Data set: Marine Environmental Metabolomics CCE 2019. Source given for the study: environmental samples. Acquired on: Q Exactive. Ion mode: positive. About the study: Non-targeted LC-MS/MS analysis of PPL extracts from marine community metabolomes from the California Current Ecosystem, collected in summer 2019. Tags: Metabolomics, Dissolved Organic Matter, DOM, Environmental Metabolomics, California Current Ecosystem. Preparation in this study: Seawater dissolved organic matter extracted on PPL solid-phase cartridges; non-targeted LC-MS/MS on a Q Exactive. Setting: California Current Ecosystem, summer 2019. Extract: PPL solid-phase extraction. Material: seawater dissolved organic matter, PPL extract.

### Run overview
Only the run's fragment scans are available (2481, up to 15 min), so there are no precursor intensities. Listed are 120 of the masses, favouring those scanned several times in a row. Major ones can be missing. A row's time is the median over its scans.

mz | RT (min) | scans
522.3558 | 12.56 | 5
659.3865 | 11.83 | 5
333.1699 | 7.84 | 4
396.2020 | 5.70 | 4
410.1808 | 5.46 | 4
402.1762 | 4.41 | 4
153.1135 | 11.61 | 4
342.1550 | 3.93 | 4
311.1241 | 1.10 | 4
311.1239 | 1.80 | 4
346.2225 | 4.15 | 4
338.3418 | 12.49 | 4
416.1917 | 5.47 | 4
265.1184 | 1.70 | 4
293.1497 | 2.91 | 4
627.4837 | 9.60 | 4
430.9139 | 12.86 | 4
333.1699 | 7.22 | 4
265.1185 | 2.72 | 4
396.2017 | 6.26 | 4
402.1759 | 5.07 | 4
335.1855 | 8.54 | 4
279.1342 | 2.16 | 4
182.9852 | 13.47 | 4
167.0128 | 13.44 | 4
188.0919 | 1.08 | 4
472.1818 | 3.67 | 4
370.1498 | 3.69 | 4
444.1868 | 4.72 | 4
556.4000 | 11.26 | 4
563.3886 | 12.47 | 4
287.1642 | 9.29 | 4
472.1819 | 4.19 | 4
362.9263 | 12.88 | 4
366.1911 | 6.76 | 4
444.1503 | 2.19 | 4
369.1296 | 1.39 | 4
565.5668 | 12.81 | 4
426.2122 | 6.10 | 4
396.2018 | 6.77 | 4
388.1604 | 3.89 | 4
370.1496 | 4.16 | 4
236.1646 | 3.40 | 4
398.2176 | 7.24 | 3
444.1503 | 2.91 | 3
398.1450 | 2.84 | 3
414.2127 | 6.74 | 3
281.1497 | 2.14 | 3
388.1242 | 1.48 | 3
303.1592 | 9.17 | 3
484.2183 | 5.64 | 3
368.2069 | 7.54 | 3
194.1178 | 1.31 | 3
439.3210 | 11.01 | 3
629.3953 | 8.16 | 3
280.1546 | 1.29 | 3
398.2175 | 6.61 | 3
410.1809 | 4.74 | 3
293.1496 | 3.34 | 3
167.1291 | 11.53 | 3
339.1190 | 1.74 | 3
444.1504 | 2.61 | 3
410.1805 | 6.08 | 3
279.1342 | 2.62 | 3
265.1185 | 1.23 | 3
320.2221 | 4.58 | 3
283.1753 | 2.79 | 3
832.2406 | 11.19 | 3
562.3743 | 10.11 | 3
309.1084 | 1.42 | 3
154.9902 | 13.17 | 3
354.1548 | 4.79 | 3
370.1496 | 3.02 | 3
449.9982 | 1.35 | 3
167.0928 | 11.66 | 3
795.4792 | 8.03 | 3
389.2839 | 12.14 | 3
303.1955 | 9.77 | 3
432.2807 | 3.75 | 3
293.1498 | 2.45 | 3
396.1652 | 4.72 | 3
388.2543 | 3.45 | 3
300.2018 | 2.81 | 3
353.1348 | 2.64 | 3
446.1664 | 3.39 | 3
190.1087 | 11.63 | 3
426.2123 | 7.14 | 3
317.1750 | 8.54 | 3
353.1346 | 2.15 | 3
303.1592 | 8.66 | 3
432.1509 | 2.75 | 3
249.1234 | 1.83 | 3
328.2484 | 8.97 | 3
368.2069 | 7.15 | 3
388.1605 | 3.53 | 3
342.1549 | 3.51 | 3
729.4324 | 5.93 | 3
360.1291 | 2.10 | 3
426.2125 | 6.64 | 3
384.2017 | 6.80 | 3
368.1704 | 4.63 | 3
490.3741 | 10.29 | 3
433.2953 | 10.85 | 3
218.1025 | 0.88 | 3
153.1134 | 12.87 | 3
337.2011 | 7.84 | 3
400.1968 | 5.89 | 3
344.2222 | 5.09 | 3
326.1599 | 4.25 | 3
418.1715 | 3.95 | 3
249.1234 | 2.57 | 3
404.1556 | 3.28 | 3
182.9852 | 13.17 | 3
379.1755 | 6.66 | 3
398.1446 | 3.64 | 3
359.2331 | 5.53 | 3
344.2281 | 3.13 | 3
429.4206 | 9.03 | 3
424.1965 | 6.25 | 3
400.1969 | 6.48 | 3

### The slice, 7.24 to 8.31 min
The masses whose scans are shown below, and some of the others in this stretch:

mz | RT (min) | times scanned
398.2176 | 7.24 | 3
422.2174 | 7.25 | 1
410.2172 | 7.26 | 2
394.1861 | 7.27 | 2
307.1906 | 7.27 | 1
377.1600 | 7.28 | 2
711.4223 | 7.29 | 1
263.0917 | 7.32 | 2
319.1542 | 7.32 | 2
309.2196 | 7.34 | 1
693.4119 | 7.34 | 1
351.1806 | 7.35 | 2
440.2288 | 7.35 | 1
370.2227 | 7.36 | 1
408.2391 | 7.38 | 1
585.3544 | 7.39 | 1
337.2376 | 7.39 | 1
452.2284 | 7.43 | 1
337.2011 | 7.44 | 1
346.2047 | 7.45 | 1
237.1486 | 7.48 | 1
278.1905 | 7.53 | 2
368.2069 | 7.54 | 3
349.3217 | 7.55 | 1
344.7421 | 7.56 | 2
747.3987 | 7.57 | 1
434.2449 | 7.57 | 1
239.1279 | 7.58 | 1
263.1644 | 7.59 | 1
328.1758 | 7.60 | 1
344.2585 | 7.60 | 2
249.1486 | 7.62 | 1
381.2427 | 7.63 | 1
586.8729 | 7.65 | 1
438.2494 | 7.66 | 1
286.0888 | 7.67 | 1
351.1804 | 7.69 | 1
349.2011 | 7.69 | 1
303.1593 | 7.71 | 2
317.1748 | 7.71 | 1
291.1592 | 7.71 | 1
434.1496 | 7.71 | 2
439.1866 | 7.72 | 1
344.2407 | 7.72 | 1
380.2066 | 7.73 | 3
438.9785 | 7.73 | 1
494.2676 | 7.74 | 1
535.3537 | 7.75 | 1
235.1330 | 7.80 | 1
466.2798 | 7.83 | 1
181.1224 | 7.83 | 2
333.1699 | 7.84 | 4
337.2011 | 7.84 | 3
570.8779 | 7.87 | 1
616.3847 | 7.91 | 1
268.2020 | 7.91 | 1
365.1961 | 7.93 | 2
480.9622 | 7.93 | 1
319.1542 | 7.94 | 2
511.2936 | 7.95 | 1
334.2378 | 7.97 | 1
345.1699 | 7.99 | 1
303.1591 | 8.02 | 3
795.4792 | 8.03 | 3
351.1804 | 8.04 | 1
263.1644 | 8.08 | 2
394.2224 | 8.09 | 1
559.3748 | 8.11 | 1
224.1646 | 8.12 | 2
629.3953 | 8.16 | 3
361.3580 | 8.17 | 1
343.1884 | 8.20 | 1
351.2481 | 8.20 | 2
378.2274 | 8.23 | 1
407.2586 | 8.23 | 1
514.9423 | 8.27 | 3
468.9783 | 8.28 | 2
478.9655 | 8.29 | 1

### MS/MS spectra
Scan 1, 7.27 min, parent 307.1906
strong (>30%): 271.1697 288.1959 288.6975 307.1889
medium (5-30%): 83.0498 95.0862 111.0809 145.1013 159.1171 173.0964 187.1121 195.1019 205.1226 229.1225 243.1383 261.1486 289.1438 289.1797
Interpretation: Mass differences fit 2 H2O to 271.1697, C2H6O to 261.1486. Low-mass fragments fit 173.0964 C12H13O+, 159.1171 C12H15+, 111.0809 C7H11O+, 95.0862 C7H11+, 83.0498 C5H7O+. No formula scored well. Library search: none.

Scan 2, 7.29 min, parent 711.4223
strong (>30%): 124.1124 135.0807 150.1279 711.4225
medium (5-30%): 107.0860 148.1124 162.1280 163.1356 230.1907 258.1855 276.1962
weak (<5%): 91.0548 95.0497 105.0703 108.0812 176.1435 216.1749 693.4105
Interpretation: Tentative formulas, best first: C40H59N2O9+, score 0.69. The first would be C40H58N2O9 as [M+H]+. Assuming C40H59N2O9+: peaks explained: 276.1962 C17H26NO2+, 258.1855 C17H24NO+, 230.1907 C16H24N+, 216.1749 C15H22N+, 176.1435 C12H18N+, 162.1280 C11H16N+, 150.1279 C10H16N+, 148.1124 C10H14N+, 135.0807 C9H11O+, 124.1124 C8H14N+, 107.0860 C8H11+, 91.0548 C7H7+. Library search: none.

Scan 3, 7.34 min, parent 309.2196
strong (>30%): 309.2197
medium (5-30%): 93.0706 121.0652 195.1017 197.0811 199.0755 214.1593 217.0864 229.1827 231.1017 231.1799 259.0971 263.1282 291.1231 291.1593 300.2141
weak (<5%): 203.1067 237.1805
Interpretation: Low-mass fragments fit 121.0652 C8H9O+, 93.0706 C7H9+. No formula scored well. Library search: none.

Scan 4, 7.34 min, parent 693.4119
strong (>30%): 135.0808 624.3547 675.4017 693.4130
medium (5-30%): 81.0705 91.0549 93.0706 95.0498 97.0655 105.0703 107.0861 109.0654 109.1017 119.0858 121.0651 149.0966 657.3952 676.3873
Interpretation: Mass differences fit NH3 to 676.3873. Tentative formulas, best first: C40H57N2O8+, score 0.62; C32H61N4O10S+, score 0.15. Assuming C40H57N2O8+: fragment formulas: 676.3873 C40H54NO8+, 675.4017 C40H55N2O7+, 624.3547 C36H50NO8+, 149.0966 C10H13O+, 135.0808 C9H11O+, 121.0651 C8H9O+, 119.0858 C9H11+, 109.1017 C8H13+, 109.0654 C7H9O+, 107.0861 C8H11+, 105.0703 C8H9+, 97.0655 C6H9O+, 95.0498 C6H7O+, 93.0706 C7H9+, 91.0549 C7H7+, 81.0705 C6H9+. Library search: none.

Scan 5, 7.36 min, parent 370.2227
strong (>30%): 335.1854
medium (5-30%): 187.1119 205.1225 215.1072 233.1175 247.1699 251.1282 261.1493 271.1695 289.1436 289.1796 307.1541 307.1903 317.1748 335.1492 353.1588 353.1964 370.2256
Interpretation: Ion C19H32NO6+, likely [M+NH4]+ of C19H28O6; structure open.

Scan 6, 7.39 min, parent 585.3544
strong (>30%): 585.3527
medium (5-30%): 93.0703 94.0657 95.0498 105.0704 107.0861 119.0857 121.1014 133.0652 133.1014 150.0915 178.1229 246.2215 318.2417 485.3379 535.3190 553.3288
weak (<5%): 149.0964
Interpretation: Ion C33H49N2O7+, likely [M+H]+ of C33H48N2O7; structure open.
Peaks:
585.3527 = C33H49N2O7+ precursor
553.3288 = C32H45N2O6+ loss of CH4O
535.3190 = C32H43N2O5+
178.1229 = C11H16NO+
150.0915 = C9H12NO+
149.0964 = C10H13O+
133.0652 = C9H9O+
121.1014 = C9H13+
119.0857 = C9H11+
107.0861 = C8H11+
105.0704 = C8H9+
95.0498 = C6H7O+
94.0657 = C6H8N+
93.0703 = C7H9+

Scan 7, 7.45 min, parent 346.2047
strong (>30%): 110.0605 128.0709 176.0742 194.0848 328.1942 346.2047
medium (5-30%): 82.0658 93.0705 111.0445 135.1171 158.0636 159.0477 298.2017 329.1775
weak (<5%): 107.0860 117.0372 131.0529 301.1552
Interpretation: Tentative composition C17H32NO4S+.
Peaks:
346.2047 = C17H32NO4S+ precursor
298.2017 = C16H28NO4+ loss of CH4S
194.0848 = C7H16NO3S+
176.0742 = C7H14NO2S+
159.0477 = C7H11O2S+
158.0636 = C7H12NOS+
135.1171 = C10H15+
131.0529 = C6H11OS+
128.0709 = C6H10NO2+
117.0372 = C5H9OS+
111.0445 = C6H7O2+
110.0605 = C6H8NO+
107.0860 = C8H11+
93.0705 = C7H9+
82.0658 = C5H8N+

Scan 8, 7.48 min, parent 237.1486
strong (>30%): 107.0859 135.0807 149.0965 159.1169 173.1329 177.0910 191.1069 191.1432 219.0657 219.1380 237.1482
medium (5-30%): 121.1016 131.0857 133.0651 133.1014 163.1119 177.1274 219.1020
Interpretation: Ion C14H21O3+, likely [M+H]+ of C14H20O3; structure open.
Peaks:
237.1482 = C14H21O3+ precursor
219.1380 = C14H19O2+ loss of H2O
191.1432 = C13H19O+ loss of CH2O2
191.1069 = C12H15O2+ loss of C2H6O
177.1274 = C12H17O+ loss of C2H4O2
177.0910 = C11H13O2+ loss of C3H8O
173.1329 = C13H17+ loss of CH2O2 + H2O
163.1119 = C11H15O+ loss of C3H6O2
159.1169 = C12H15+ loss of C2H6O3
149.0965 = C10H13O+ loss of C4H8O2
135.0807 = C9H11O+
133.0651 = C9H9O+
131.0857 = C10H11+
121.1016 = C9H13+
107.0859 = C8H11+

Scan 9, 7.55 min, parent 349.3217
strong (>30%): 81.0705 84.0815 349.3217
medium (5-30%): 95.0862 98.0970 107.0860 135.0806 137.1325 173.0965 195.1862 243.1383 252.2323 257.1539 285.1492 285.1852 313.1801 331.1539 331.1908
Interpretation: Low-mass fragments fit 135.0806 C9H11O+, 107.0860 C8H11+, 98.0970 C6H12N+, 95.0862 C7H11+, 84.0815 C5H10N+, 81.0705 C6H9+. Commonly read as 84.0815 (lysine or pipecolate immonium), though other structures fit. Tentative formulas, best first: C22H41N2O+, score 0.42. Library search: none.

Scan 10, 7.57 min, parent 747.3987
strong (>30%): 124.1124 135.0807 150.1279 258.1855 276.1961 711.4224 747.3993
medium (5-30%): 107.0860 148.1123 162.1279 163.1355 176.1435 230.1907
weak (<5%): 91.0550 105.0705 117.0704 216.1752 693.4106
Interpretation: Low-mass fragments fit 162.1279 C11H16N+, 150.1279 C10H16N+, 148.1123 C10H14N+, 135.0807 C9H11O+, 124.1124 C8H14N+, 107.0860 C8H11+. No formula scored well. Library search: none.

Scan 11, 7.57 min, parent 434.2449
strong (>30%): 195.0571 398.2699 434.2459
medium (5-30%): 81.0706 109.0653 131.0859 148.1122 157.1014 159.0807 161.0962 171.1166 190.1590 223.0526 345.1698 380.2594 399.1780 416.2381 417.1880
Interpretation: Mass differences fit HCl to 398.2699. Low-mass fragments fit 159.0807 C11H11O+, 157.1014 C12H13+, 148.1122 C10H14N+, 131.0859 C10H11+, 109.0653 C7H9O+, 81.0706 C6H9+. No formula scored well. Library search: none.

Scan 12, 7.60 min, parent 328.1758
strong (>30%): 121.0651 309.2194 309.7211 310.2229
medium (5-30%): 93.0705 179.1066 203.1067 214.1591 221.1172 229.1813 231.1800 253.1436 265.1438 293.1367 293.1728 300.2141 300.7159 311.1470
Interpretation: Composition C16H26NO6+; not identified further. This scan alone may not settle the call. Much of the strong signal is not assigned to this ion.

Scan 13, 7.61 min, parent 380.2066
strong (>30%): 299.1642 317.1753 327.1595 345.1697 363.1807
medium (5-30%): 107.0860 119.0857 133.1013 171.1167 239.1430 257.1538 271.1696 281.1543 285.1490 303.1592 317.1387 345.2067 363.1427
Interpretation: Ion C20H30NO6+, likely [M+NH4]+ of C20H26O6; structure open.
Peaks:
363.1807 = C20H27O6+ loss of NH3
327.1595 = C20H23O4+ loss of 2 H2O + NH3
317.1753 = C19H25O4+ loss of CH5NO2
317.1387 = C18H21O5+
285.1490 = C18H21O3+
281.1543 = C19H21O2+
271.1696 = C18H23O2+
257.1538 = C17H21O2+
171.1167 = C13H15+
119.0857 = C9H11+
107.0860 = C8H11+

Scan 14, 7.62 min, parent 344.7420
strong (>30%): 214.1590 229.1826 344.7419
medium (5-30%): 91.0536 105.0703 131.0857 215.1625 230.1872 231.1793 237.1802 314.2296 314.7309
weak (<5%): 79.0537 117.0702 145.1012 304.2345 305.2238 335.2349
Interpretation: Low-mass fragments fit 131.0857 C10H11+, 117.0702 C9H9+, 105.0703 C8H9+. No formula scored well. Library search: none.

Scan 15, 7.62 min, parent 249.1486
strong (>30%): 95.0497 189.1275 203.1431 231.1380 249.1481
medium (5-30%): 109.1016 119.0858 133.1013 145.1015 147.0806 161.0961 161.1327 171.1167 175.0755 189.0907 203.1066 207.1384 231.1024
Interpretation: Ion C15H21O3+, likely [M+H]+ of C15H20O3; structure open. Class: Prenol lipids.
Peaks:
249.1481 = C15H21O3+ precursor
231.1380 = C15H19O2+ loss of H2O
207.1384 = C13H19O2+ loss of C2H2O
203.1431 = C14H19O+ loss of CH2O2
203.1066 = C13H15O2+ loss of C2H6O
189.1275 = C13H17O+ loss of C2H4O2
175.0755 = C11H11O2+ loss of C4H10O
171.1167 = C13H15+ loss of C2H6O3
161.1327 = C12H17+ loss of C3H4O3
161.0961 = C11H13O+ loss of C4H8O2
147.0806 = C10H11O+
119.0858 = C9H11+
109.1016 = C8H13+
95.0497 = C6H7O+

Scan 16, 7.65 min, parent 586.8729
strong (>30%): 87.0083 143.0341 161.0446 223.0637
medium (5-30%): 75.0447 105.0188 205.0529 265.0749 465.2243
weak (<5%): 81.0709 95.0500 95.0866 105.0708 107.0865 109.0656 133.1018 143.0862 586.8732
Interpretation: Low-mass fragments fit 105.0188 C3H5O4+, 87.0083 C3H3O3+, 75.0447 C3H7O2+. No formula scored well. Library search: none.

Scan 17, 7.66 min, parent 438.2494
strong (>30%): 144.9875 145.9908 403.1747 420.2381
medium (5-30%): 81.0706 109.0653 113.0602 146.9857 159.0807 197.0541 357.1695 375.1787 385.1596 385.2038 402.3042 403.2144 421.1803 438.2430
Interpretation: Tentative composition C23H36NO7+. This scan alone may not settle the call.

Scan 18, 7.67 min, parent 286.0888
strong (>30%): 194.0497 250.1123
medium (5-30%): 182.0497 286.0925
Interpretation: Ion C11H17ClN5S+, likely [M+H]+ of C11H16ClN5S; structure open.
Peaks:
286.0925 = C11H17ClN5S+ precursor
250.1123 = C11H16N5S+ loss of HCl
182.0497 = C6H8N5S+

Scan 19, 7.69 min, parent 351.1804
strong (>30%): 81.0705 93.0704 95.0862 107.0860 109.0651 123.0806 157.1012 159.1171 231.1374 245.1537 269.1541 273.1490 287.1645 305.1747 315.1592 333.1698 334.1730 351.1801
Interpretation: Ion C19H27O6+, likely [M+H]+ of C19H26O6; structure open.
Peaks:
351.1801 = C19H27O6+ precursor
287.1645 = C18H23O3+ loss of CH2O2 + H2O
273.1490 = C17H21O3+ loss of C2H6O3
269.1541 = C18H21O2+
159.1171 = C12H15+
157.1012 = C12H13+
123.0806 = C8H11O+
109.0651 = C7H9O+
107.0860 = C8H11+
95.0862 = C7H11+
93.0704 = C7H9+
81.0705 = C6H9+

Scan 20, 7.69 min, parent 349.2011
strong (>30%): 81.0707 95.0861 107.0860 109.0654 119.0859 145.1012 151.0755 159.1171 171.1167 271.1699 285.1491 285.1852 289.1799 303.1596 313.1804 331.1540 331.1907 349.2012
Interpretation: Ion C20H29O5+, likely [M+H]+ of C20H28O5; structure open.
Peaks:
349.2012 = C20H29O5+ precursor
313.1804 = C20H25O3+ loss of 2 H2O
303.1596 = C18H23O4+ loss of C2H6O
285.1852 = C19H25O2+ loss of CH2O2 + H2O
285.1491 = C18H21O3+
271.1699 = C18H23O2+ loss of C2H6O3
171.1167 = C13H15+
159.1171 = C12H15+
151.0755 = C9H11O2+
119.0859 = C9H11+
109.0654 = C7H9O+
107.0860 = C8H11+
95.0861 = C7H11+
81.0707 = C6H9+

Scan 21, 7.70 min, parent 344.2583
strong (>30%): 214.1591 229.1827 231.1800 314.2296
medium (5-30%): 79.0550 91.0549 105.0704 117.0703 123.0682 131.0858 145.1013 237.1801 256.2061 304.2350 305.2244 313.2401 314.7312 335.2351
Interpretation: Low-mass fragments fit 131.0858 C10H11+, 117.0703 C9H9+, 105.0704 C8H9+, 91.0549 C7H7+, 79.0550 C6H7+. Commonly read as 91.0549 (benzyl or tropylium), though other structures fit. No formula scored well. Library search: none.

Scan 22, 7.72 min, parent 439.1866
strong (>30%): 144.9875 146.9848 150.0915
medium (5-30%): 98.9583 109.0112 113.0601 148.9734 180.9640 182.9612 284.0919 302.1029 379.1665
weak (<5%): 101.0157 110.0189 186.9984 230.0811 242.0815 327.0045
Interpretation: Tentative composition C24H27N2O6+. This scan alone may not settle the call.

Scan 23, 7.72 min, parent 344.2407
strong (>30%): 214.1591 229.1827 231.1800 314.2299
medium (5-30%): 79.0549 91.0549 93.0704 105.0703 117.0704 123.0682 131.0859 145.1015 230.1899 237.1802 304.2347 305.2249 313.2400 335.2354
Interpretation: Low-mass fragments fit 131.0859 C10H11+, 117.0704 C9H9+, 105.0703 C8H9+, 93.0704 C7H9+, 91.0549 C7H7+, 79.0549 C6H7+. Commonly read as 91.0549 (benzyl or tropylium), though other structures fit. No formula scored well. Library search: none.

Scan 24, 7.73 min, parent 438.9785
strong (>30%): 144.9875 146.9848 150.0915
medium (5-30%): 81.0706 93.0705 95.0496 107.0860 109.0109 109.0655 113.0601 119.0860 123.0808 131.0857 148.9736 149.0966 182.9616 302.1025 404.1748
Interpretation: Low-mass fragments fit 150.0915 C9H12NO+, 149.0966 C10H13O+, 131.0857 C10H11+, 123.0808 C8H11O+, 119.0860 C9H11+, 113.0601 C6H9O2+, 109.0655 C7H9O+, 107.0860 C8H11+, 95.0496 C6H7O+, 93.0705 C7H9+, 81.0706 C6H9+. No formula scored well. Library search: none.

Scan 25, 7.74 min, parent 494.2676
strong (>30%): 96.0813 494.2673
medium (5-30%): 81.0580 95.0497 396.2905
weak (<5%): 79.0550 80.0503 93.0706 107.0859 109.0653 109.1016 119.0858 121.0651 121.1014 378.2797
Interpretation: Low-mass fragments fit 96.0813 C6H10N+, 95.0497 C6H7O+. No formula scored well. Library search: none.

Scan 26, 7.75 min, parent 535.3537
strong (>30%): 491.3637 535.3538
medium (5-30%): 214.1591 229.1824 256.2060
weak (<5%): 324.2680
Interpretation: Tentative composition C33H47N2O4+.

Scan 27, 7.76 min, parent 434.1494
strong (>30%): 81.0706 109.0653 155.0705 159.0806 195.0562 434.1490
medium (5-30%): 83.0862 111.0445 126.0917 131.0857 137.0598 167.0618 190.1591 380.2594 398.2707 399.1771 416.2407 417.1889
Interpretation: Low-mass fragments fit 159.0806 C11H11O+, 155.0705 C8H11O3+, 131.0857 C10H11+, 126.0917 C7H12NO+, 111.0445 C6H7O2+, 109.0653 C7H9O+, 83.0862 C6H11+, 81.0706 C6H9+. No formula scored well. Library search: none.

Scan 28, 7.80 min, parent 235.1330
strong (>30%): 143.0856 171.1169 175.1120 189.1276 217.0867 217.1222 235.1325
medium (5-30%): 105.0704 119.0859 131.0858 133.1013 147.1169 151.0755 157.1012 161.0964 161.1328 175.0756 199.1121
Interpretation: Composition C14H19O3+; not identified further.
Peaks:
235.1325 = C14H19O3+ precursor
199.1121 = C14H15O+ loss of 2 H2O
189.1276 = C13H17O+ loss of CH2O2
175.1120 = C12H15O+ loss of C2H4O2
175.0756 = C11H11O2+ loss of C3H8O
171.1169 = C13H15+ loss of CH2O2 + H2O
161.1328 = C12H17+ loss of C2H2O3
161.0964 = C11H13O+ loss of C3H6O2
157.1012 = C12H13+ loss of C2H6O3
151.0755 = C9H11O2+ loss of C5H8O
147.1169 = C11H15+ loss of C3H4O3
143.0856 = C11H11+ loss of C3H8O3
131.0858 = C10H11+
119.0859 = C9H11+
105.0704 = C8H9+

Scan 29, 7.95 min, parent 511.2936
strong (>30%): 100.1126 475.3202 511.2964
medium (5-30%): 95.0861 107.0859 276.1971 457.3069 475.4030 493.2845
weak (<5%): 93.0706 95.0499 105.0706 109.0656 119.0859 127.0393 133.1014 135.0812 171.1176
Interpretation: Mass differences fit H2O to 493.2845. Low-mass fragments fit 171.1176 C13H15+, 135.0812 C9H11O+, 127.0393 C6H7O3+, 119.0859 C9H11+, 109.0656 C7H9O+, 107.0859 C8H11+, 105.0706 C8H9+, 100.1126 C6H14N+, 95.0861 C7H11+, 95.0499 C6H7O+, 93.0706 C7H9+. No formula scored well. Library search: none.

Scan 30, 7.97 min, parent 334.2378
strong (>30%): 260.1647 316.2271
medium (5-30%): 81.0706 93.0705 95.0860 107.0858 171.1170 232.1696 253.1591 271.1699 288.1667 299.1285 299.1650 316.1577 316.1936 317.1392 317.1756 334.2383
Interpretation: Ion C20H32NO3+, likely [M+H]+ of C20H31NO3; structure open.

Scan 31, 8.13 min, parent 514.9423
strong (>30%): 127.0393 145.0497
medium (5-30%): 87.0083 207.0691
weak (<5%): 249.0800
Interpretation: Low-mass fragments fit 127.0393 C6H7O3+, 87.0083 C3H3O3+. No formula scored well. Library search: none.

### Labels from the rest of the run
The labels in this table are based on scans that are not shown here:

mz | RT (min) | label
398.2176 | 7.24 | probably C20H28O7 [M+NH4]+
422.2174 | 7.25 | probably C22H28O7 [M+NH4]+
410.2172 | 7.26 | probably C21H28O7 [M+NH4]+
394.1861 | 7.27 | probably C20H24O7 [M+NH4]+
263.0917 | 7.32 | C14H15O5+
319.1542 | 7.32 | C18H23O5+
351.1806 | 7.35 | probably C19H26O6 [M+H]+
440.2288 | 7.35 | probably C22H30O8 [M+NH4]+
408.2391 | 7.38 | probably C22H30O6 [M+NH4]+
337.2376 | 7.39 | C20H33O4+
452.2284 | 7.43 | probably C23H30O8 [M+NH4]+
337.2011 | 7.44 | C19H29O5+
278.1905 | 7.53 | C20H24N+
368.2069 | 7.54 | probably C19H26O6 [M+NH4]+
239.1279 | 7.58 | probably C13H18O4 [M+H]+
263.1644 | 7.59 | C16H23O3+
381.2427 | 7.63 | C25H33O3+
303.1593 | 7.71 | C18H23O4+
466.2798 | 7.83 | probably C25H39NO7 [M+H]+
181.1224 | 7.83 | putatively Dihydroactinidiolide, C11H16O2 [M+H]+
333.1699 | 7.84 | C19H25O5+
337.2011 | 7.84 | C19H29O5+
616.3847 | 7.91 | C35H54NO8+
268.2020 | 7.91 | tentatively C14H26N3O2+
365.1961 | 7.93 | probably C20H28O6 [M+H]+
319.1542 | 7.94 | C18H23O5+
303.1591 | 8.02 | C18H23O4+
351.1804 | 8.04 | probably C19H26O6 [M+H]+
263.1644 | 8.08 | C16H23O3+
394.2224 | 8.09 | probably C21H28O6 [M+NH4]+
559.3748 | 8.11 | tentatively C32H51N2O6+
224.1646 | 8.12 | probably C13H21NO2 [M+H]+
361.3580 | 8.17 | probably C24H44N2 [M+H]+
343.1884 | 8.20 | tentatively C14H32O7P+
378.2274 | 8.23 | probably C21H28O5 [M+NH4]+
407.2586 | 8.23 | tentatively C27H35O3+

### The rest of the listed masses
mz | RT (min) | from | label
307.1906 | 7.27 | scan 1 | unknown
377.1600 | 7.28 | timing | probably [M+H]+ of the molecule that gives 394.1861 (C20H24O7)
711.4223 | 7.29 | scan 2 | unknown
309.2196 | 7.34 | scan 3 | unknown
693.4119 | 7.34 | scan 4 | unknown
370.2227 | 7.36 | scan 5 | probably C19H28O6 [M+NH4]+
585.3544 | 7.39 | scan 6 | probably C33H48N2O7 [M+H]+
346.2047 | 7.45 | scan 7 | tentatively C17H32NO4S+
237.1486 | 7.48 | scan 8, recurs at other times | probably C14H20O3 [M+H]+ (perhaps background, or a peak's tail)
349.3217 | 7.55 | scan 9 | unknown
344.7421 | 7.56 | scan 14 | unknown
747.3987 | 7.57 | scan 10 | unknown
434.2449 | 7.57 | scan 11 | unknown
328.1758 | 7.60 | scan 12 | probably C16H26NO6+ (the spectrum may be mixed)
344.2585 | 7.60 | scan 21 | unknown
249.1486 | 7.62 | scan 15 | probably C15H20O3 [M+H]+
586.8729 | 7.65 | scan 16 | unknown
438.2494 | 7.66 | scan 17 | tentatively C23H36NO7+
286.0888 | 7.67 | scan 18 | probably C11H16ClN5S [M+H]+
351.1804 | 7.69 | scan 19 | probably C19H26O6 [M+H]+
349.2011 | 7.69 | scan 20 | probably C20H28O5 [M+H]+
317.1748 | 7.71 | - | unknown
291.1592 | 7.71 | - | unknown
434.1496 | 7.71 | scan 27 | unknown
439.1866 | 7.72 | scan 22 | tentatively C24H27N2O6+
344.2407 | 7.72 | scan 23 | unknown
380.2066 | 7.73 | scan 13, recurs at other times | probably C20H26O6 [M+NH4]+ (perhaps background, or a peak's tail)
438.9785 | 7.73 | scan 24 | unknown
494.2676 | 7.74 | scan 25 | unknown
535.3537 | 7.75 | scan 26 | tentatively C33H47N2O4+
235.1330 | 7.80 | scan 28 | C14H19O3+
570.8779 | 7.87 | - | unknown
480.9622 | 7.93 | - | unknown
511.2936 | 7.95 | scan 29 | unknown
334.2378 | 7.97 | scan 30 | probably C20H31NO3 [M+H]+
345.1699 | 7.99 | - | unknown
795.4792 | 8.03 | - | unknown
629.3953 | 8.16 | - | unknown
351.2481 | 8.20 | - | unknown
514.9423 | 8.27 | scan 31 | unknown
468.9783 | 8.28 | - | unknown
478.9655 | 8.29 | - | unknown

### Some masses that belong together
- At 7.27 min, 2 masses probably come from one molecule, C20H24O7: 394.1861 [M+NH4]+ and 377.1600 [M+H]+.